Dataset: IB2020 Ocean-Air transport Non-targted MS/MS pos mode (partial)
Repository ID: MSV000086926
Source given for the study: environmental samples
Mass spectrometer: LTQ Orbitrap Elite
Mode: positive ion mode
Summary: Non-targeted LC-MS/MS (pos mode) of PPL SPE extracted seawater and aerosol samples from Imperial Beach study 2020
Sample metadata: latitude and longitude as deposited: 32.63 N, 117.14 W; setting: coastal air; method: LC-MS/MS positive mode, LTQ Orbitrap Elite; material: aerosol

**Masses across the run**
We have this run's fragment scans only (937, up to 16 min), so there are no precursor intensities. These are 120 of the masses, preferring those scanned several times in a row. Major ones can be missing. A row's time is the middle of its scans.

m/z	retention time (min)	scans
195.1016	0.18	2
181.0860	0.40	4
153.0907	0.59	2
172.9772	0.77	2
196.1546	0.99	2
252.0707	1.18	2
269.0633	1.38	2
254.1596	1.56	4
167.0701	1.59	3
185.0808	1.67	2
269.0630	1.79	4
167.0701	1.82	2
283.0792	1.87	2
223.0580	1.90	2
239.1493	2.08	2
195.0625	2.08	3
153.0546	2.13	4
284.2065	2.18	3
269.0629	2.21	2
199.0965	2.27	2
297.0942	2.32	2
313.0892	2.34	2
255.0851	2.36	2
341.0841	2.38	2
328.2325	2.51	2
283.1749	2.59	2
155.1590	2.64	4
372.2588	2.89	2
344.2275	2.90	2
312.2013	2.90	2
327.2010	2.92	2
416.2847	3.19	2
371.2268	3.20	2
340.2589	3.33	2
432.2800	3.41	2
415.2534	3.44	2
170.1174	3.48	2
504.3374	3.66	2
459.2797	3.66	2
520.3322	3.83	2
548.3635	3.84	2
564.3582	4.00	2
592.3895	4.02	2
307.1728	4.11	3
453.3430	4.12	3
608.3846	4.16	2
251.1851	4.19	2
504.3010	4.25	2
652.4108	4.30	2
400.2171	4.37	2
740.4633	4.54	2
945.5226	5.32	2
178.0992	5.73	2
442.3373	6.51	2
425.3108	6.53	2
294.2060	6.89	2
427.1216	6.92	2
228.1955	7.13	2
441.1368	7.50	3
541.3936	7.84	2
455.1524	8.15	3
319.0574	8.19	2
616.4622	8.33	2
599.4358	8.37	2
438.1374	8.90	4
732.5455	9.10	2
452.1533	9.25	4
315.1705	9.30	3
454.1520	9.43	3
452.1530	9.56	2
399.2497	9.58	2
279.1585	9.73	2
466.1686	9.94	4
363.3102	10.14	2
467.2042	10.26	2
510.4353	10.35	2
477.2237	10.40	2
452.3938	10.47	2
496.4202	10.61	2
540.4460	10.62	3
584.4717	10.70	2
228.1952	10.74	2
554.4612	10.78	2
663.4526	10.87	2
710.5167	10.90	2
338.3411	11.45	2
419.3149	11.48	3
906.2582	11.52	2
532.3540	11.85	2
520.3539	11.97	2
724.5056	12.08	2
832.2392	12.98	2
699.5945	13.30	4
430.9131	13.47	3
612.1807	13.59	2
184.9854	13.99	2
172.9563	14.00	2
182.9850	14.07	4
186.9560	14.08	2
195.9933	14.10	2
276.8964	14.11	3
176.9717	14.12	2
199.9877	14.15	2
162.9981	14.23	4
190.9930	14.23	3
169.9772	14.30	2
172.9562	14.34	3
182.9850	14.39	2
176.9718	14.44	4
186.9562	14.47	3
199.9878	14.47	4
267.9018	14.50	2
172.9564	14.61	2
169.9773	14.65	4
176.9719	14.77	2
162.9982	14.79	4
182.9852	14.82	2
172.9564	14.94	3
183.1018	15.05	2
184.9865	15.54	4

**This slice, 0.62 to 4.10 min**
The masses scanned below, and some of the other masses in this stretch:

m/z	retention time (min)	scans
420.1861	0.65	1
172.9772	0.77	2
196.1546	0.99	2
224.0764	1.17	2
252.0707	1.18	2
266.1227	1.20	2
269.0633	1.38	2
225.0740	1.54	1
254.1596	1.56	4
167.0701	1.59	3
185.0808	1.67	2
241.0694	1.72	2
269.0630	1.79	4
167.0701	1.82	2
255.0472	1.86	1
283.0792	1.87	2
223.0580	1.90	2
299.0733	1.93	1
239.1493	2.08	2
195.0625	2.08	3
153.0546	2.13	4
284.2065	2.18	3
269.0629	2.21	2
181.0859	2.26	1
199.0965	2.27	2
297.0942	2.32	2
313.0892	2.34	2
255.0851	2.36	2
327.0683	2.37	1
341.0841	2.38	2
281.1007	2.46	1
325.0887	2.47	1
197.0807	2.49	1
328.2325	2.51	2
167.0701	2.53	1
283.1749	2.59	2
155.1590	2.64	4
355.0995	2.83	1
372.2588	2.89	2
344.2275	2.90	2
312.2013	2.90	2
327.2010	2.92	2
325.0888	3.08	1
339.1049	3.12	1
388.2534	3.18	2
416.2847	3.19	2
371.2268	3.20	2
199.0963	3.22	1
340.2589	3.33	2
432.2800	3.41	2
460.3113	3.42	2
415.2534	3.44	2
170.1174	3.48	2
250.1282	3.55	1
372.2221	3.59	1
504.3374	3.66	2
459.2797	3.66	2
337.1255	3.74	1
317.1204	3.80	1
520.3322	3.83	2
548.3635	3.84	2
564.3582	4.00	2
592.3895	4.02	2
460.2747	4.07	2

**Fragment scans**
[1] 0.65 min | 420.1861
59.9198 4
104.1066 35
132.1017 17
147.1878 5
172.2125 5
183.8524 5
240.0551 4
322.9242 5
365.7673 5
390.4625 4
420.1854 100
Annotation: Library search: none. Candidate ion formulas, none certain: C18H30NO10+, score 0.16. By mass alone: 132.1017 C6H14NO2+, 104.1066 C5H14NO+. Commonly read as 104.1066 (choline), though other structures fit.

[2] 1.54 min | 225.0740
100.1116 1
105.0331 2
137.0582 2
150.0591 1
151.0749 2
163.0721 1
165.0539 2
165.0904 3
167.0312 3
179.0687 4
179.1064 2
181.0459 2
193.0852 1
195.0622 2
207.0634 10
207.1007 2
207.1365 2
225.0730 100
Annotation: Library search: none. No formula scored well. Neutral losses: H2O to 207.0634, CH2O to 195.0622, CH2O2 to 179.0687. By mass alone: 151.0749 C9H11O2+.

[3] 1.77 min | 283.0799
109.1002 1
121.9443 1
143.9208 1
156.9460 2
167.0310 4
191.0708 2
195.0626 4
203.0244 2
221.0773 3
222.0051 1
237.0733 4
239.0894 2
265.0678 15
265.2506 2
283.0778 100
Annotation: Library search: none. No formula scored well. Neutral losses: H2O to 265.0678, CO2 to 239.0894, CH2O2 to 237.0733.

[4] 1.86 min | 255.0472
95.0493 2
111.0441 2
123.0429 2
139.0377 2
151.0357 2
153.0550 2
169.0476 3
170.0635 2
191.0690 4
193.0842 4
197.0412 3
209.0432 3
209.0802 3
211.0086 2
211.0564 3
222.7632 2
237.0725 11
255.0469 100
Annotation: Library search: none. No formula scored well. Neutral losses: CO2 to 211.0564, C3H2O3 to 169.0476. By mass alone: 111.0441 C6H7O2+, 95.0493 C6H7O+.

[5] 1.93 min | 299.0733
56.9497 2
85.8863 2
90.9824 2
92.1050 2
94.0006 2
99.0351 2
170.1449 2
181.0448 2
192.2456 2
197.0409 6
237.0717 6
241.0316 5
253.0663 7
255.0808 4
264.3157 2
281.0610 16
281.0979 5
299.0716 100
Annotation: Tentative composition C11H16NaO8+. This scan alone may not settle the call.

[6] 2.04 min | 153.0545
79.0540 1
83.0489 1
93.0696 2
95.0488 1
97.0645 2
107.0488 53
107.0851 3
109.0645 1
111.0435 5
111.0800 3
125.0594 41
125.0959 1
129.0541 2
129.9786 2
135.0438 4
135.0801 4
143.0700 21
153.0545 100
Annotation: Ion formula C8H9O3+; adduct and structure open.
Peak assignments:
97.0645: C6H9O+ (loss of C2O2)
107.0488: C7H7O+ (loss of CH2O2)
111.0435: C6H7O2+ (loss of C2H2O)
125.0594: C7H9O2+ (loss of CO)
135.0438: C8H7O2+ (loss of H2O)
153.0545: C8H9O3+ precursor

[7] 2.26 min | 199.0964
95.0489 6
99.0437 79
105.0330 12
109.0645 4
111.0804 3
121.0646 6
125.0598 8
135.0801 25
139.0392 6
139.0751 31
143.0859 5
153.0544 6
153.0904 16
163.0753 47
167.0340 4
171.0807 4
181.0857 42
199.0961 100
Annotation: Ion C10H15O4+, likely [M+H]+ of C10H14O4; structure open.
Possible structures for C10H14O4 [M+H]+ (probability):
20% 1-(2-methyl-5-oxooxolan-2-yl)pentane-1,4-dione, CC(=O)CCC(=O)C1(C)CCC(=O)O1
80% none of these
Peak assignments:
95.0489: C6H7O+ (loss of C4H8O3)
99.0437: C5H7O2+ (loss of C5H8O2)
105.0330: C7H5O+
109.0645: C7H9O+ (loss of C3H6O3)
111.0804: C7H11O+ (loss of C3H4O3)
121.0646: C8H9O+ (loss of C2H6O3)
125.0598: C7H9O2+ (loss of C3H6O2)
135.0801: C9H11O+ (loss of CH2O2 + H2O)
139.0392: C7H7O3+ (loss of C3H8O)
139.0751: C8H11O2+ (loss of C2H4O2)
153.0544: C8H9O3+ (loss of C2H6O)
153.0904: C9H13O2+ (loss of CH2O2)
163.0753: C10H11O2+ (loss of 2 H2O)
181.0857: C10H13O3+ (loss of H2O)
199.0961: C10H15O4+ precursor

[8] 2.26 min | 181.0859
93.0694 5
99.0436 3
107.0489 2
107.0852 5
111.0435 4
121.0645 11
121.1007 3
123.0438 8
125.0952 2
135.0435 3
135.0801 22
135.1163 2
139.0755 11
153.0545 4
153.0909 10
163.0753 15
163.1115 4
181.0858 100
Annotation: Appears at about the same time as scan 7, and together they fit one molecule, C10H14O4, as [M+H]+ there and [M+H-H2O]+ here. So this ion is probably C10H13O3+.
Peak assignments:
93.0694: C7H9+ (loss of C3H4O3)
99.0436: C5H7O2+ (loss of C5H6O)
107.0489: C7H7O+ (loss of C3H6O2)
107.0852: C8H11+ (loss of C2H2O3)
111.0435: C6H7O2+ (loss of C4H6O)
121.0645: C8H9O+ (loss of C2H4O2)
123.0438: C7H7O2+ (loss of C3H6O)
125.0952: C8H13O+ (loss of C2O2)
135.0435: C8H7O2+ (loss of C2H6O)
135.0801: C9H11O+ (loss of CH2O2)
139.0755: C8H11O2+ (loss of C2H2O)
153.0545: C8H9O3+ (loss of C2H4)
153.0909: C9H13O2+ (loss of CO)
163.0753: C10H11O2+ (loss of H2O)
181.0858: C10H13O3+ precursor

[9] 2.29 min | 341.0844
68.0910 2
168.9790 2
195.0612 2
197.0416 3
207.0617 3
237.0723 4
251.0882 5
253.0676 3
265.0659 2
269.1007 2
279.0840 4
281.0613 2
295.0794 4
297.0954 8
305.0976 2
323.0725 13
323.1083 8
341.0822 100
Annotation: Ion C13H18NaO9+, likely [M+Na]+ of C13H18O9; structure open.
Peak assignments:
195.0612: C8H12NaO4+ (loss of C5H6O5)
197.0416: C7H10NaO5+ (loss of C6H8O4)
207.0617: C9H12NaO4+ (loss of C4H6O5)
237.0723: C10H14NaO5+ (loss of C3H4O4)
251.0882: C11H16NaO5+ (loss of C2H2O4)
253.0676: C10H14NaO6+ (loss of C3H4O3)
279.0840: C12H16NaO6+ (loss of CH2O3)
281.0613: C11H14NaO7+ (loss of C2H4O2)
323.0725: C13H16NaO8+ (loss of H2O)
341.0822: C13H18NaO9+ precursor

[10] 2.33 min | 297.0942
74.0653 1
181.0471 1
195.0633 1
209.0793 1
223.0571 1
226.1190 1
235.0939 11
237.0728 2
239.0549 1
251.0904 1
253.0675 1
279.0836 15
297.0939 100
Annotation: Ion C12H18NaO7+, likely [M+Na]+ of C12H18O7; structure open.
Peak assignments:
181.0471: C7H10NaO4+ (loss of C5H8O3)
209.0793: C11H13O4+
223.0571: C9H12NaO5+ (loss of C3H6O2)
235.0939: C11H16NaO4+ (loss of CH2O3)
237.0728: C10H14NaO5+ (loss of C2H4O2)
253.0675: C10H14NaO6+ (loss of C2H4O)
279.0836: C12H16NaO6+ (loss of H2O)
297.0939: C12H18NaO7+ precursor

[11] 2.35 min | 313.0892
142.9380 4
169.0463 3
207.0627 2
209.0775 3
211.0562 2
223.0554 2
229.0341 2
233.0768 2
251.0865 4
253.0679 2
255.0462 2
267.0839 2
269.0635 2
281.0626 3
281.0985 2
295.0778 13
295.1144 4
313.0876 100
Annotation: Ion C12H18NaO8+, likely [M+Na]+ of C12H18O8; structure open.
Peak assignments:
169.0463: C6H10NaO4+ (loss of C6H8O4)
207.0627: C9H12NaO4+ (loss of C3H6O4)
209.0775: C9H14NaO4+ (loss of C3H4O4)
211.0562: C8H12NaO5+ (loss of C4H6O3)
229.0341: C9H9O7+
233.0768: C11H14NaO4+ (loss of CH4O4)
253.0679: C10H14NaO6+ (loss of C2H4O2)
255.0462: C9H12NaO7+ (loss of C3H6O)
267.0839: C11H16NaO6+ (loss of CH2O2)
281.0626: C11H14NaO7+ (loss of CH4O)
295.0778: C12H16NaO7+ (loss of H2O)
313.0876: C12H18NaO8+ precursor

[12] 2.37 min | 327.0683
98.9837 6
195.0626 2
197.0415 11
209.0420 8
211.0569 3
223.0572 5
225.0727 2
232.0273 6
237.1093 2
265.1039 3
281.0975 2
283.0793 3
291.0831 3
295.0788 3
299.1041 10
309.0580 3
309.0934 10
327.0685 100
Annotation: Ion C12H16NaO9+, likely [M+Na]+ of C12H16O9; structure open.

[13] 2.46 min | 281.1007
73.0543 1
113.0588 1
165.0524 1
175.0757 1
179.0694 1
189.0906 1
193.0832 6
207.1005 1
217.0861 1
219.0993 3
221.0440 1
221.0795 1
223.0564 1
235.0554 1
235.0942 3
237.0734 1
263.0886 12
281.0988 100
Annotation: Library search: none. No formula scored well. Neutral losses: H2O to 263.0886, CH2O2 to 235.0942, C2H4O2 to 221.0795.

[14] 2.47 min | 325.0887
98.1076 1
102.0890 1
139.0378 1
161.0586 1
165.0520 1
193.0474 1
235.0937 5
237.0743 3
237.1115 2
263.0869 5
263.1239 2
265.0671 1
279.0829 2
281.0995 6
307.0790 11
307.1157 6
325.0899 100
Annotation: Ion C13H18NaO8+, likely [M+Na]+ of C13H18O8; structure open.
Peak assignments:
139.0378: C7H7O3+ (loss of C6H11NaO5)
161.0586: C10H9O2+
165.0520: C7H10NaO3+ (loss of C6H8O5)
193.0474: C8H10NaO4+ (loss of C5H8O4)
235.0937: C11H16NaO4+ (loss of C2H2O4)
237.0743: C12H13O5+
265.0671: C11H14NaO6+ (loss of C2H4O2)
279.0829: C12H16NaO6+ (loss of CH2O2)
281.0995: C12H18NaO6+ (loss of CO2)
325.0899: C13H18NaO8+ precursor

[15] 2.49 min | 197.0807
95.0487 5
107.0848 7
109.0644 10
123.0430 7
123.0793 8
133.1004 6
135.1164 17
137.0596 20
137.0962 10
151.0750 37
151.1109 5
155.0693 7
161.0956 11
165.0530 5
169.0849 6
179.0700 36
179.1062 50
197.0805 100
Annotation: Ion C10H13O4+, likely [M+H]+ of C10H12O4; structure open.
Peak assignments:
95.0487: C6H7O+ (loss of C4H6O3)
107.0848: C8H11+ (loss of C2H2O4)
109.0644: C7H9O+ (loss of C3H4O3)
123.0430: C7H7O2+ (loss of C3H6O2)
123.0793: C8H11O+ (loss of C2H2O3)
137.0596: C8H9O2+ (loss of C2H4O2)
151.0750: C9H11O2+ (loss of CH2O2)
155.0693: C8H11O3+ (loss of C2H2O)
169.0849: C9H13O3+ (loss of CO)
179.0700: C10H11O3+ (loss of H2O)
197.0805: C10H13O4+ precursor

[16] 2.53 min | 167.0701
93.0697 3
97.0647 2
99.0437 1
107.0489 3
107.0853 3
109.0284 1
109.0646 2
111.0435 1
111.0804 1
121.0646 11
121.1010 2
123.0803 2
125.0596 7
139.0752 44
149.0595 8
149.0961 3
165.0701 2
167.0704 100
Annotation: Ion formula C9H11O3+; adduct and structure open.
Peak assignments:
93.0697: C7H9+ (loss of C2H2O3)
107.0489: C7H7O+ (loss of C2H4O2)
109.0646: C7H9O+ (loss of C2H2O2)
121.0646: C8H9O+ (loss of CH2O2)
123.0803: C8H11O+ (loss of CO2)
125.0596: C7H9O2+ (loss of C2H2O)
139.0752: C8H11O2+ (loss of CO)
149.0595: C9H9O2+ (loss of H2O)
167.0704: C9H11O3+ precursor

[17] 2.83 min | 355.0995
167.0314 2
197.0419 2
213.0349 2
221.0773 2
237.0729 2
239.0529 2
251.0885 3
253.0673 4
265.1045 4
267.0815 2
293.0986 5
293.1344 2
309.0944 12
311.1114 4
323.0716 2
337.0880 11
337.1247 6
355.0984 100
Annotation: Ion C14H20NaO9+, likely [M+Na]+ of C14H20O9; structure open.
Peak assignments:
167.0314: C6H8NaO4+ (loss of C8H12O5)
197.0419: C7H10NaO5+ (loss of C7H10O4)
221.0773: C10H14NaO4+ (loss of C4H6O5)
237.0729: C10H14NaO5+ (loss of C4H6O4)
239.0529: C9H12NaO6+ (loss of C5H8O3)
251.0885: C11H16NaO5+ (loss of C3H4O4)
253.0673: C10H14NaO6+ (loss of C4H6O3)
265.1045: C12H18NaO5+ (loss of C2H2O4)
293.0986: C13H18NaO6+ (loss of CH2O3)
309.0944: C13H18NaO7+ (loss of CH2O2)
337.0880: C14H18NaO8+ (loss of H2O)
355.0984: C14H20NaO9+ precursor

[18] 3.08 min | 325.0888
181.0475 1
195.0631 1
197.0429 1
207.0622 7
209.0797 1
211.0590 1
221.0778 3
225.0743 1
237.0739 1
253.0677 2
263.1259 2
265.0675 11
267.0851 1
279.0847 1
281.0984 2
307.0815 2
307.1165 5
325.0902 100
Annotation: Tentative composition C13H18NaO8+.
Peak assignments:
181.0475: C7H10NaO4+ (loss of C6H8O4)
195.0631: C8H12NaO4+ (loss of C5H6O4)
197.0429: C9H9O5+ (loss of C4H9NaO3)
207.0622: C9H12NaO4+ (loss of C4H6O4)
209.0797: C11H13O4+ (loss of C2H5NaO4)
211.0590: C10H11O5+ (loss of C3H7NaO3)
221.0778: C10H14NaO4+ (loss of C3H4O4)
225.0743: C11H13O5+ (loss of C2H5NaO3)
253.0677: C10H14NaO6+ (loss of C3H4O2)
265.0675: C11H14NaO6+ (loss of C2H4O2)
267.0851: C13H15O6+
281.0984: C12H18NaO6+ (loss of CO2)
325.0902: C13H18NaO8+ precursor

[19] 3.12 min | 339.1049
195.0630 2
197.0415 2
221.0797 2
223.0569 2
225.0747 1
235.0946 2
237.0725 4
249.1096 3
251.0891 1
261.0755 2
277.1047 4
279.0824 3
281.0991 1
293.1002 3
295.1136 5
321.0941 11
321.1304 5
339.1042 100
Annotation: Tentative composition C14H20NaO8+.
Peak assignments:
195.0630: C8H12NaO4+ (loss of C6H8O4)
197.0415: C7H10NaO5+ (loss of C7H10O3)
221.0797: C12H13O4+
223.0569: C9H12NaO5+ (loss of C5H8O3)
225.0747: C11H13O5+ (loss of C3H7NaO3)
237.0725: C10H14NaO5+ (loss of C4H6O3)
249.1096: C12H18NaO4+ (loss of C2H2O4)
251.0891: C11H16NaO5+ (loss of C3H4O3)
261.0755: C14H13O5+
277.1047: C13H18NaO5+ (loss of CH2O3)
279.0824: C12H16NaO6+ (loss of C2H4O2)
281.0991: C12H18NaO6+ (loss of C2H2O2)
295.1136: C13H20NaO6+ (loss of CO2)
321.0941: C14H18NaO7+ (loss of H2O)
339.1042: C14H20NaO8+ precursor

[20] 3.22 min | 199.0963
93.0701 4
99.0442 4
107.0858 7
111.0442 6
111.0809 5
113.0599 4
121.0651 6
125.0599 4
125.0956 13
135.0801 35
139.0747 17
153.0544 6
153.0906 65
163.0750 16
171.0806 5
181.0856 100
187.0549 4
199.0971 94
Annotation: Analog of Terrein (CC=CC1=CC(=O)C(O)C1O); mass difference +44.0262, +C2H4O. (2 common, 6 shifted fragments) Ion C10H15O4+, neutral C10H14O4. The link is tentative.
Peak assignments:
93.0701: C7H9+ (loss of C3H6O4)
111.0442: C6H7O2+ (loss of C4H8O2)
125.0956: C8H13O+ (loss of C2H2O3)
135.0801: C9H11O+ (loss of CH2O2 + H2O)
139.0747: C8H11O2+ (loss of C2H4O2)
153.0906: C9H13O2+ (loss of CH2O2)
163.0750: C10H11O2+ (loss of 2 H2O)
181.0856: C10H13O3+ (loss of H2O)
199.0971: C10H15O4+ precursor

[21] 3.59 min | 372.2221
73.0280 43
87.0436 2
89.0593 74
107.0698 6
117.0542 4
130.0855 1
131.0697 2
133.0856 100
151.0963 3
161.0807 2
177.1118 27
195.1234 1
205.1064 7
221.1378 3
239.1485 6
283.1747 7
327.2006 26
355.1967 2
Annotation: Ion C15H34NO9+, likely [M+NH4]+ of C15H30O9; structure open. Likely class: Carboxylic acids and derivatives.
Possible structures for C15H30O9 [M+NH4]+ (probability):
22% O=COCCOCCOCCOCCOCCOCCOCCO (in silico)
5% O=C(O)CCOCCOCCOCCOCCOCCOCCO
73% none of these
Peak assignments:
73.0280: C3H5O2+
89.0593: C4H9O2+
107.0698: C4H11O3+
133.0856: C6H13O3+
177.1118: C8H17O4+ (loss of C7H17NO5)
239.1485: C10H23O6+ (loss of C5H11NO3)
283.1747: C12H27O7+ (loss of C3H7NO2)
327.2006: C14H31O8+ (loss of CH3NO)

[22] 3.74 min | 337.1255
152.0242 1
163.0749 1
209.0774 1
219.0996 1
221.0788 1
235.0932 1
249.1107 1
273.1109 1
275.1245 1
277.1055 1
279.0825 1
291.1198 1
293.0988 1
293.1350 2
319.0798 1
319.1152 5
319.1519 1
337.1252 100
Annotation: Ion C15H22NaO7+, likely [M+Na]+ of C15H22O7; structure open.
Peak assignments:
163.0749: C10H11O2+ (loss of C5H11NaO5)
209.0774: C9H14NaO4+ (loss of C6H8O3)
235.0932: C11H16NaO4+ (loss of C4H6O3)
249.1107: C14H17O4+
275.1245: C14H20NaO4+ (loss of CH2O3)
277.1055: C15H17O5+
279.0825: C12H16NaO6+ (loss of C3H6O)
291.1198: C14H20NaO5+ (loss of CH2O2)
293.0988: C13H18NaO6+ (loss of C2H4O)
293.1350: C14H22NaO5+ (loss of CO2)
319.1152: C15H20NaO6+ (loss of H2O)
337.1252: C15H22NaO7+ precursor

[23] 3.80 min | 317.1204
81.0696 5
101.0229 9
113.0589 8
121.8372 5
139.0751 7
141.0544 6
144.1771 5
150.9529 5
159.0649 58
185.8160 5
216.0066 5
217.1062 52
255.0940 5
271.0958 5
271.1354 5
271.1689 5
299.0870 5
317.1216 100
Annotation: Tentative composition C12H22NaO8+. This ion alone may not settle the call.
Peak assignments:
81.0696: C6H9+
101.0229: C4H5O3+
113.0589: C6H9O2+
139.0751: C8H11O2+
141.0544: C7H9O3+
159.0649: C7H11O4+ (loss of C5H11NaO4)
217.1062: C10H17O5+ (loss of C2H5NaO3)
317.1216: C12H22NaO8+ precursor

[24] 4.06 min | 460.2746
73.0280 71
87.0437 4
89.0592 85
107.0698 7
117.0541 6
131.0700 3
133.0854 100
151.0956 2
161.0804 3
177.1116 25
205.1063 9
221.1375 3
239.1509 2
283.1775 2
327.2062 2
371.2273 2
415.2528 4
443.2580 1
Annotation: Ion C19H42NO11+, likely [M+NH4]+ of C19H38O11; structure open. Likely class: Carboxylic acids and derivatives.
Possible structures for C19H38O11 [M+NH4]+ (probability):
21% O=COCCOCCOCCOCCOCCOCCOCCOCCOCCO (in silico)
79% none of these
Peak assignments:
73.0280: C3H5O2+
89.0592: C4H9O2+
107.0698: C4H11O3+
117.0541: C5H9O3+
133.0854: C6H13O3+
177.1116: C8H17O4+
205.1063: C9H17O5+
415.2528: C18H39O10+ (loss of CH3NO)

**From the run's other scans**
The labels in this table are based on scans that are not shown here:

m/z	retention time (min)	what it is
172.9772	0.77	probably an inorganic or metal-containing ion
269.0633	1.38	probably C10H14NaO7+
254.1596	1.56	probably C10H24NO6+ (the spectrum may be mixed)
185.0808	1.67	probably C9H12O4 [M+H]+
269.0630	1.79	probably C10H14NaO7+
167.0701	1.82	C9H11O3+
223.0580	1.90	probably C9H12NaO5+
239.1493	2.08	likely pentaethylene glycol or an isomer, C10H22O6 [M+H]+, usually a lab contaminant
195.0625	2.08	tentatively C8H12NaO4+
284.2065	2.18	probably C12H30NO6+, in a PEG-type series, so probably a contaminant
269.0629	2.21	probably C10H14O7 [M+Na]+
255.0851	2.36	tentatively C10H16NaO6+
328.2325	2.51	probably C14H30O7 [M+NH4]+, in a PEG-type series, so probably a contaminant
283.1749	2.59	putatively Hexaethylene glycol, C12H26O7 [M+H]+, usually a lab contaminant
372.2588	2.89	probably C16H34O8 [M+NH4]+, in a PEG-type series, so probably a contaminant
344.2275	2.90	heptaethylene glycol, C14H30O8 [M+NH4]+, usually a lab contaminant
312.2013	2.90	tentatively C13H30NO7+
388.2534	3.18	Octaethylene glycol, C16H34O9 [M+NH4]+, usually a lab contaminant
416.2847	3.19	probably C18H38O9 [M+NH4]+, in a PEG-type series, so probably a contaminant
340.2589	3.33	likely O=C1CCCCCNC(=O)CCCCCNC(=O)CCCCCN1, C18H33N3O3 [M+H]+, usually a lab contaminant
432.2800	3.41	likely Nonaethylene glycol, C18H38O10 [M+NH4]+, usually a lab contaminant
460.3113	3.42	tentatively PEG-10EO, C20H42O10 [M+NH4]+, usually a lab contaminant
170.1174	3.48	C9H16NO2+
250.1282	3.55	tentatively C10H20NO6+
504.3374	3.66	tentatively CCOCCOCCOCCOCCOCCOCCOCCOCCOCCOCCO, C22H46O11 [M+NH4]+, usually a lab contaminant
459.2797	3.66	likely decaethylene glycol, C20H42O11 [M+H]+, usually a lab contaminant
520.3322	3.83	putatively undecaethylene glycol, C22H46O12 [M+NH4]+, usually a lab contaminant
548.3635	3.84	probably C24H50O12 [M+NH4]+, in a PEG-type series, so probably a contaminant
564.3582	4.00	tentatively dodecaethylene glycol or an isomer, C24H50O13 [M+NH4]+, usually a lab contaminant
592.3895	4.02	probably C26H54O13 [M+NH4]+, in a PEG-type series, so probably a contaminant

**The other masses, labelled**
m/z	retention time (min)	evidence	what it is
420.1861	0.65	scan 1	unassigned
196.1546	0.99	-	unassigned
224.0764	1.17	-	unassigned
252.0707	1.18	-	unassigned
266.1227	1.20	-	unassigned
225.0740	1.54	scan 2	unassigned
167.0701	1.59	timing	probably [M+H-H2O]+ of the molecule that gives 185.0808 (C9H12O4)
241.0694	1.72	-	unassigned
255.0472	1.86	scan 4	unassigned
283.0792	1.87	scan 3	unassigned
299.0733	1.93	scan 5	tentatively C11H16NaO8+
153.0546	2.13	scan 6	C8H9O3+
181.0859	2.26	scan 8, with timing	probably [M+H-H2O]+ of the molecule that gives 199.0965 (C10H14O4)
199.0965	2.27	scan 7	probably C10H14O4 [M+H]+
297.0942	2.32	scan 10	probably C12H18O7 [M+Na]+
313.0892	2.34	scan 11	probably C12H18O8 [M+Na]+
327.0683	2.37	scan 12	probably C12H16O9 [M+Na]+
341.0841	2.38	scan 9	probably C13H18O9 [M+Na]+
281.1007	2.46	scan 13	unassigned
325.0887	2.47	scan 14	probably C13H18O8 [M+Na]+
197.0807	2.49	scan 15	probably C10H12O4 [M+H]+
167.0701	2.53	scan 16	C9H11O3+
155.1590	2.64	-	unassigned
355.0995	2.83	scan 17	probably C14H20O9 [M+Na]+
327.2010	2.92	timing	probably [M+H]+ of the molecule that gives 344.2275 (heptaethylene glycol), usually a lab contaminant
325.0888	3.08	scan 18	tentatively C13H18NaO8+
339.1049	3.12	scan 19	tentatively C14H20NaO8+
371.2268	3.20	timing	probably [M+H]+ of the molecule that gives 388.2534 (Octaethylene glycol), usually a lab contaminant
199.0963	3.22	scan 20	C10H15O4+
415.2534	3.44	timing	probably [M+H]+ of the molecule that gives 432.2800 (likely Nonaethylene glycol), usually a lab contaminant
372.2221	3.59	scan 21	probably C15H30O9 [M+NH4]+, in a PEG-type series, so probably a contaminant
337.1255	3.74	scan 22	probably C15H22O7 [M+Na]+
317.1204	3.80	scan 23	tentatively C12H22NaO8+
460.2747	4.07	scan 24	probably C19H38O11 [M+NH4]+, in a PEG-type series, so probably a contaminant

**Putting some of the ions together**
- At 1.67 min, 2 masses probably come from one molecule, C9H12O4: 185.0808 [M+H]+ and 167.0701 [M+H-H2O]+.
- At 2.27 min, 2 masses probably come from one molecule, C10H14O4: 199.0965 [M+H]+ and 181.0859 [M+H-H2O]+.
- At 2.90 min, 2 masses probably come from one molecule, heptaethylene glycol (C14H30O8), usually a lab contaminant: 344.2275 [M+NH4]+ and 327.2010 [M+H]+.
- At 3.18 min, 2 masses probably come from one molecule, Octaethylene glycol (C16H34O9), usually a lab contaminant: 388.2534 [M+NH4]+ and 371.2268 [M+H]+.
- At 3.41 min, 2 masses probably come from one molecule, likely Nonaethylene glycol (C18H38O10), usually a lab contaminant: 432.2800 [M+NH4]+ and 415.2534 [M+H]+.